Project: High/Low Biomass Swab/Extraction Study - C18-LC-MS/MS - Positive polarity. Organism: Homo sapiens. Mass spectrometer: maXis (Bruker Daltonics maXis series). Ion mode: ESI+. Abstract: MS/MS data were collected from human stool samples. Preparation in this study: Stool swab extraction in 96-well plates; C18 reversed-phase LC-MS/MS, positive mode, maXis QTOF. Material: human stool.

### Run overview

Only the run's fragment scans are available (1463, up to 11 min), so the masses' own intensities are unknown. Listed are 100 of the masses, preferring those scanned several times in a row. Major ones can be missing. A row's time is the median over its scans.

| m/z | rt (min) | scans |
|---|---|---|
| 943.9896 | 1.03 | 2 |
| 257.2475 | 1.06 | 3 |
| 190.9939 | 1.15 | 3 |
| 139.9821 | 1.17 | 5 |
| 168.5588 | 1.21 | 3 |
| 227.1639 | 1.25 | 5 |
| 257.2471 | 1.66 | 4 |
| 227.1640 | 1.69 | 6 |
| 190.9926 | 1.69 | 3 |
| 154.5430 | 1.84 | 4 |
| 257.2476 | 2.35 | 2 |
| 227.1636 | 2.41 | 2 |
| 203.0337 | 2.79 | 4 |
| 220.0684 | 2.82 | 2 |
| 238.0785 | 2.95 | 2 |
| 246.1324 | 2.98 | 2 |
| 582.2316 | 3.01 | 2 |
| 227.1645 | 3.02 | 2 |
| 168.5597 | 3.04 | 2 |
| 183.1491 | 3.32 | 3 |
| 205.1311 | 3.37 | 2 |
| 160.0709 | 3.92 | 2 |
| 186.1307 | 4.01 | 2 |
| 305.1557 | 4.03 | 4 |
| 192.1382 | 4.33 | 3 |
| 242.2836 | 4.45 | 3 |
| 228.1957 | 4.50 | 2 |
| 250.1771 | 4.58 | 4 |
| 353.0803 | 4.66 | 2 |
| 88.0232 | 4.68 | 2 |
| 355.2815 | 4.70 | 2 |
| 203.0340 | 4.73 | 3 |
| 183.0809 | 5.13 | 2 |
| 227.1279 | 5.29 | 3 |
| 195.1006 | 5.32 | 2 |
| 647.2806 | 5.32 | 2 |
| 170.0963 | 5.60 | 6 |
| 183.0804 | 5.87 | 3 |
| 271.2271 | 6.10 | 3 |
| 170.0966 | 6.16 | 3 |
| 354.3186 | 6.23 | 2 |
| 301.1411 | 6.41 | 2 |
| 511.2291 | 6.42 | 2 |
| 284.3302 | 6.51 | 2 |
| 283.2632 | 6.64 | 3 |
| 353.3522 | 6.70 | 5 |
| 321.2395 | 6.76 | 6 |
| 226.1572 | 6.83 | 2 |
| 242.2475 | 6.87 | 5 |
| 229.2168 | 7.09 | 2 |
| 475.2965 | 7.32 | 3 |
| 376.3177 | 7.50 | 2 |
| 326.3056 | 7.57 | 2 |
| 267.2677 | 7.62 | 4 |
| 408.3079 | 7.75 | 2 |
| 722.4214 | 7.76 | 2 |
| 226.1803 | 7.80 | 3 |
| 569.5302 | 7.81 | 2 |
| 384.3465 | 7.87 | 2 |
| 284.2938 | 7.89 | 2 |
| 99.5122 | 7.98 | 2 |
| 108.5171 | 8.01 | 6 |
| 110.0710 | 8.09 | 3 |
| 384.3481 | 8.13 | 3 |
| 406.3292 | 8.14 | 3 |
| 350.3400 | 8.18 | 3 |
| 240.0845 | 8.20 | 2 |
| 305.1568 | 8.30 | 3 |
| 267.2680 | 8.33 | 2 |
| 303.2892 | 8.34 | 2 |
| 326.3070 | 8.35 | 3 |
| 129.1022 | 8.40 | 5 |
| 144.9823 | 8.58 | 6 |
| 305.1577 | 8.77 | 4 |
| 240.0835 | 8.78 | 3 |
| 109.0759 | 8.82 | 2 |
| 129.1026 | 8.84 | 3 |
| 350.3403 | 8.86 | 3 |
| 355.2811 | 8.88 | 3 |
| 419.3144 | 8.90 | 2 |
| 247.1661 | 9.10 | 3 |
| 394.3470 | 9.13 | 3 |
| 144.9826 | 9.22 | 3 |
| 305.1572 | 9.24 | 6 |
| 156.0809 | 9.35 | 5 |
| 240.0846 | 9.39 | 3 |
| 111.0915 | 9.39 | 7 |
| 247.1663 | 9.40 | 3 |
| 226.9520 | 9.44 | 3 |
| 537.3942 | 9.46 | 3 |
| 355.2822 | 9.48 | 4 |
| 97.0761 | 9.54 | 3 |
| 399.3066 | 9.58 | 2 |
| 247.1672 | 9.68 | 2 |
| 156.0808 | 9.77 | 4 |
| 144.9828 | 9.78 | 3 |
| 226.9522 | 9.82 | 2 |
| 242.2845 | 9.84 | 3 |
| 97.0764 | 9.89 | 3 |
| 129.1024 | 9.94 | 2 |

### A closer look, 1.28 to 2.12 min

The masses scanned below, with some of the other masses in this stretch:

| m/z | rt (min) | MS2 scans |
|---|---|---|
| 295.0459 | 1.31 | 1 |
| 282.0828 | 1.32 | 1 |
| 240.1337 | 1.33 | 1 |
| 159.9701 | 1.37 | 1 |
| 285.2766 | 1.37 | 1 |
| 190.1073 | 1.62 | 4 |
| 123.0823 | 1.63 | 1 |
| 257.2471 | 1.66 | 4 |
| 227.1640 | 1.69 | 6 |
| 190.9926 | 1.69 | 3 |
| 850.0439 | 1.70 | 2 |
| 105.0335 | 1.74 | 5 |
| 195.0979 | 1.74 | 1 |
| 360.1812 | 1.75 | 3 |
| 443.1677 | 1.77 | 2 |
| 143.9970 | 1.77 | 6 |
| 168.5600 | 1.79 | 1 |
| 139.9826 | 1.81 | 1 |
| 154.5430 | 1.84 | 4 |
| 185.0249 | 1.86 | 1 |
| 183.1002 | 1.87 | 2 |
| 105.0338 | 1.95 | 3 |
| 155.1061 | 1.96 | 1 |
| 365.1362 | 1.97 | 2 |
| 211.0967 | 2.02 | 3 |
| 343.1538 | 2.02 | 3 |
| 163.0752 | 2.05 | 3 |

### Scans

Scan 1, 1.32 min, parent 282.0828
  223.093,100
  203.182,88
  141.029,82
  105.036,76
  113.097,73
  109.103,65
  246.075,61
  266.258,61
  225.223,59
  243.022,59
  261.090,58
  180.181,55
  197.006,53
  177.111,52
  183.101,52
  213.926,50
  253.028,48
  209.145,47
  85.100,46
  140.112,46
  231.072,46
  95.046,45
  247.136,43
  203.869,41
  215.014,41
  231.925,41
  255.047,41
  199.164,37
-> Low-mass fragments fit 141.029 C5H5N2O3+, 113.097 C7H13O+. Formula: undetermined. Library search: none.

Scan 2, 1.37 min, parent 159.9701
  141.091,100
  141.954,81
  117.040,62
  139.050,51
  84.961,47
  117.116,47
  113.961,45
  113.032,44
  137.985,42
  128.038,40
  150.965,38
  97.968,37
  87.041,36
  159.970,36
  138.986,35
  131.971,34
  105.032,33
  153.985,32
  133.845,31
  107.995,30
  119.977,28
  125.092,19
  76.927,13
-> Ion formula probably C4H2NO4S+. This spectrum alone may not be enough to confirm it. Some main peaks are unassigned, so the spectrum may be mixed.

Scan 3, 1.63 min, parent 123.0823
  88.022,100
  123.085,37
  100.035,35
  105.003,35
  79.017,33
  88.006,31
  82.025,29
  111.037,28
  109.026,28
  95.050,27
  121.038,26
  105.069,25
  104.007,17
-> Precursor loses C2H4 to 95.050. Low-mass fragments fit 95.050 C6H7O+. Formula: undetermined. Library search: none.

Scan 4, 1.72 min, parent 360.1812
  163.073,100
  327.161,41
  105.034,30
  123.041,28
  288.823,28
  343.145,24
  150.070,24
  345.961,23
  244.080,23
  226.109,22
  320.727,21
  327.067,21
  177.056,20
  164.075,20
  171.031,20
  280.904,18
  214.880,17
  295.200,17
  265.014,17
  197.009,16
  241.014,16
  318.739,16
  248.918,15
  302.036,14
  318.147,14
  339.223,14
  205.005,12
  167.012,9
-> C20H26NO5+; most likely C20H25NO5 as [M+H]+. No structure assigned. Some main peaks are unassigned, so the spectrum may be mixed.

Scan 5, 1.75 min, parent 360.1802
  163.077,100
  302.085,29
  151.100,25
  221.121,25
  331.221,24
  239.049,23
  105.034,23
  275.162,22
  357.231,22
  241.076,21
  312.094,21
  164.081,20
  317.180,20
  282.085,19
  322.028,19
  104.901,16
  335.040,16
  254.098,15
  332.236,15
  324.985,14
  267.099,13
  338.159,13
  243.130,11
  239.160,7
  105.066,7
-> Ion formula probably C20H26NO5+. Some main peaks are unassigned, so the spectrum may be mixed.

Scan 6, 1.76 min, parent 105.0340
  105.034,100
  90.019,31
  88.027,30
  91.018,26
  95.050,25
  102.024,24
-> Ion formula probably C7H5O+. This scan alone may not settle the call.

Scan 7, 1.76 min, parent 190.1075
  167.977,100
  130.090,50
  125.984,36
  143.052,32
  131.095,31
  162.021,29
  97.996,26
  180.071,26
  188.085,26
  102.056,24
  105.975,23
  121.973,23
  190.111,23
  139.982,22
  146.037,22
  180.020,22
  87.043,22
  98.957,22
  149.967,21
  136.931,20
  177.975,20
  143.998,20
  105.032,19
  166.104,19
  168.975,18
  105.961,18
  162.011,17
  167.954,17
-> Ion formula probably C8H16NO4+. Some main peaks are unassigned, so the spectrum may be mixed.

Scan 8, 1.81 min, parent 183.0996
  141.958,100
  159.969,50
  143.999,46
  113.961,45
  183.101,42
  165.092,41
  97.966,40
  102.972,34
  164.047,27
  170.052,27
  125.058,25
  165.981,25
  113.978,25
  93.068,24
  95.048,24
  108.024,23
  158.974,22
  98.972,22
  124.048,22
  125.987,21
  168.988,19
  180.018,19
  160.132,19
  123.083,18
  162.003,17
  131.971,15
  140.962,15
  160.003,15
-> Formula: undetermined. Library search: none.

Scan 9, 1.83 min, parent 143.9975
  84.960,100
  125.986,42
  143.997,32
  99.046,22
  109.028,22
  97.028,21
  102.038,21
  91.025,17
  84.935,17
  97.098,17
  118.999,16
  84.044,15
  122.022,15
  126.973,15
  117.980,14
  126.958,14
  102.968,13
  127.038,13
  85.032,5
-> Reads as inorganic or metal-containing ion. This scan alone may not settle the call.

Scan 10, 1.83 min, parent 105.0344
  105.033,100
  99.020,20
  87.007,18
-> Ion formula probably C7H5O+. This scan alone may not settle the call.

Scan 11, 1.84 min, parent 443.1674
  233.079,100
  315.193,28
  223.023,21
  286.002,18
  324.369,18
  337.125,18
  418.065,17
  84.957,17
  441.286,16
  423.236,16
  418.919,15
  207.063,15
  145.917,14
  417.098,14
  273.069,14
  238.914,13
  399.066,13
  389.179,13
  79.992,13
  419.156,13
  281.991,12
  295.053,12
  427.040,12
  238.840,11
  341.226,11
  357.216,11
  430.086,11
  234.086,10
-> Ion formula probably C22H28NaO8+. Some main peaks are unassigned, so the spectrum may be mixed.

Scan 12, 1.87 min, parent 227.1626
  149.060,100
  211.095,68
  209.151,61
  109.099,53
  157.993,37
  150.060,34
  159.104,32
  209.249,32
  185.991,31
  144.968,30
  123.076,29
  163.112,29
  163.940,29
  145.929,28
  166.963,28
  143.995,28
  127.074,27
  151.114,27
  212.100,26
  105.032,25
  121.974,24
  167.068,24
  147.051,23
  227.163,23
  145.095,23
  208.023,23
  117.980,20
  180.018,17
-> Ion formula probably C13H23O3+. This scan alone may not settle the call. Some main peaks are unassigned, so the spectrum may be mixed.

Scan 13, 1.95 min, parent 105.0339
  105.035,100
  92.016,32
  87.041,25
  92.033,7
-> Ion formula probably C7H5O+. May be an in-source fragment.

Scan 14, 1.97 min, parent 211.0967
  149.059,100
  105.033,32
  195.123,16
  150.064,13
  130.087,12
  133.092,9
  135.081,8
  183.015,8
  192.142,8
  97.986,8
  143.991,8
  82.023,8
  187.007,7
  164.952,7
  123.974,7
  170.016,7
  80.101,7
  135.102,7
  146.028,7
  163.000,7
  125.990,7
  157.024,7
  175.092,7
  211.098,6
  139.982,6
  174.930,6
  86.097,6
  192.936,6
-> C11H15O4+; most likely C11H14O4 as [M+H]+. No structure assigned.
Chance of each structure for C11H14O4 [M+H]+:
2-(2-Hydroxyethoxy)ethyl benzoate, O=C(OCCOCCO)c1ccccc1 0.29
other 0.71
Peak formulas, by exact mass:
105.033 C7H5O+
135.081 C9H11O+ (loss of C2H4O3)
149.059 C9H9O2+ (loss of C2H6O2)
211.098 C11H15O4+ (precursor)

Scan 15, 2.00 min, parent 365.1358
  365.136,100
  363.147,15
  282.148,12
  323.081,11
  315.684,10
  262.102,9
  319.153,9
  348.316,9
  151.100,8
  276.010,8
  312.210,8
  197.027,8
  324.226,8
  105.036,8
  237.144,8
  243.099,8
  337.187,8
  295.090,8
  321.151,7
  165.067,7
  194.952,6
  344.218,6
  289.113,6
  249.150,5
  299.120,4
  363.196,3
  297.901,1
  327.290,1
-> Ion formula probably C20H22NaO5+. This ion alone may not settle the call.

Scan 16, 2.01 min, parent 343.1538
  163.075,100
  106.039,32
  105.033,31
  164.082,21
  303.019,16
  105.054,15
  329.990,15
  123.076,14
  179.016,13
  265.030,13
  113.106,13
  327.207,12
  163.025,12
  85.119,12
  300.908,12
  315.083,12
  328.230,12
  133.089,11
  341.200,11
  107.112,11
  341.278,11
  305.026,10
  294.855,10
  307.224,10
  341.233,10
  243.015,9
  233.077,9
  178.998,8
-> [M+H]+ of C20H22O5; a weak lead is Di(propylene glycol) dibenzoate, CC(COCC(C)OC(=O)c1ccccc1)OC(=O)c1ccccc1 or something close to it. Some main peaks are unassigned, so the spectrum may be mixed.

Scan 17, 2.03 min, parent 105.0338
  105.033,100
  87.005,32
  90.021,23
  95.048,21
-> Ion formula probably C7H5O+. This scan alone may not settle the call.

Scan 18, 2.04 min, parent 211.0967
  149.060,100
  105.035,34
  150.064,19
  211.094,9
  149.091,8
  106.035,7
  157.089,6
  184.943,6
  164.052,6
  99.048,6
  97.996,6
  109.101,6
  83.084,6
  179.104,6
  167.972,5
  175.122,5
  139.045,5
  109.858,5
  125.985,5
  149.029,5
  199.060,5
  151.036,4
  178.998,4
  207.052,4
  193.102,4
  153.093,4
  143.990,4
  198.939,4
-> Likely 2-(2-Hydroxyethoxy)ethyl benzoate, O=C(OCCOCCO)c1ccccc1 (C11H14O4, [M+H]+). Likely class: Benzene and substituted derivatives. This scan alone may not settle the call.
Chance of each structure for C11H14O4 [M+H]+:
2-(2-Hydroxyethoxy)ethyl benzoate, O=C(OCCOCCO)c1ccccc1 0.77
other 0.23
Peak formulas, by exact mass:
105.035 C7H5O+ benzoyl
109.101 C8H13+
149.060 C9H9O2+ (*CCOC(=O)c1ccccc1)
211.094 C11H15O4+ (precursor)

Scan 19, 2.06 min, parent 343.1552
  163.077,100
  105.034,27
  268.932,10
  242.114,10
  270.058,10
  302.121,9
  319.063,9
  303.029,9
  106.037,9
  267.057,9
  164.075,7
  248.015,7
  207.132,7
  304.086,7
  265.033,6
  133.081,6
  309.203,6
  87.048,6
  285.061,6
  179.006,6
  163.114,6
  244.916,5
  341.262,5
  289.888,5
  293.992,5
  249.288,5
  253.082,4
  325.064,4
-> [M+H]+ of C20H22O5; best candidate, uncertain: Di(propylene glycol) dibenzoate, CC(COCC(C)OC(=O)c1ccccc1)OC(=O)c1ccccc1.
Chance of each structure for C20H22O5 [M+H]+:
Di(propylene glycol) dibenzoate, CC(COCC(C)OC(=O)c1ccccc1)OC(=O)c1ccccc1 0.58
2-(2-benzoyloxypropoxy)propyl benzoate, CC(COC(=O)c1ccccc1)OCC(C)OC(=O)c1ccccc1 0.08
3-(3-benzoyloxypropoxy)propyl benzoate, O=C(OCCCOCCCOC(=O)c1ccccc1)c1ccccc1 0.06
other 0.28
Peak formulas, by exact mass:
105.034 C7H5O+
163.077 C10H11O2+

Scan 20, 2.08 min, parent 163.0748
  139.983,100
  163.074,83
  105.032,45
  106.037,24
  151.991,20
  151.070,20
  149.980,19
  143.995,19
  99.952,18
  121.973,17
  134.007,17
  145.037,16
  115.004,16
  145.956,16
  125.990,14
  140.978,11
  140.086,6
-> Ion formula probably C10H11O2+. This scan alone may not settle the call. Some main peaks are unassigned, so the spectrum may be mixed.

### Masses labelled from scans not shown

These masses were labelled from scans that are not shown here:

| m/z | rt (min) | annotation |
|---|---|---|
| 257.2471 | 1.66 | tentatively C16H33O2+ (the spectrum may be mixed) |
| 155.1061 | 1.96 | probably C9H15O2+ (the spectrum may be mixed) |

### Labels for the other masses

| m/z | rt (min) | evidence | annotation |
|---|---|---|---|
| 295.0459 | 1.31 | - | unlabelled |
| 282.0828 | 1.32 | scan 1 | unlabelled |
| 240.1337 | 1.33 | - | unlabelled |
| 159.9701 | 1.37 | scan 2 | tentatively C4H2NO4S+ (the spectrum may be mixed) |
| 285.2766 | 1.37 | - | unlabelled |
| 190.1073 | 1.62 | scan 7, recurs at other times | tentatively C8H16NO4+ (the spectrum may be mixed) (perhaps background, or a peak's tail) |
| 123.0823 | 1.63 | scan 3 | unlabelled |
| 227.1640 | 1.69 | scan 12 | tentatively C13H23O3+ (the spectrum may be mixed) |
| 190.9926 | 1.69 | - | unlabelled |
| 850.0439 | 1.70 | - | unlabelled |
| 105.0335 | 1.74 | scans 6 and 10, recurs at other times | tentatively C7H5O+ (perhaps background, or a peak's tail) |
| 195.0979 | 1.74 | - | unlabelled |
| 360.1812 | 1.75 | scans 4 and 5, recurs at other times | probably C20H25NO5 [M+H]+ (the spectrum may be mixed) (perhaps background, or a peak's tail) |
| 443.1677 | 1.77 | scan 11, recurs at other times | tentatively C22H28NaO8+ (the spectrum may be mixed) (perhaps background, or a peak's tail) |
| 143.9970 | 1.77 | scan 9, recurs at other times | probably an inorganic or metal-containing ion (perhaps background, or a peak's tail) |
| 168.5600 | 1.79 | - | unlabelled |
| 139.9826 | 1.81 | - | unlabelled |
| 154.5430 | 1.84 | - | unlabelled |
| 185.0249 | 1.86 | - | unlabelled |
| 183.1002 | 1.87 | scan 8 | unlabelled |
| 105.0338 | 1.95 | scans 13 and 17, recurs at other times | tentatively C7H5O+ (perhaps background, or a peak's tail) |
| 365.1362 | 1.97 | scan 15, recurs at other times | tentatively C20H22NaO5+ (perhaps background, or a peak's tail) |
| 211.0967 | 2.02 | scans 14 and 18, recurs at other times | likely 2-(2-Hydroxyethoxy)ethyl benzoate, C11H14O4 [M+H]+, usually a lab contaminant (perhaps background, or a peak's tail) |
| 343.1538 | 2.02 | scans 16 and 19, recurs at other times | tentatively Di(propylene glycol) dibenzoate or an isomer, C20H22O5 [M+H]+ (the spectrum may be mixed), usually a lab contaminant (perhaps background, or a peak's tail) |
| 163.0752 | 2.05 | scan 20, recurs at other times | tentatively C10H11O2+ (the spectrum may be mixed) (perhaps background, or a peak's tail) |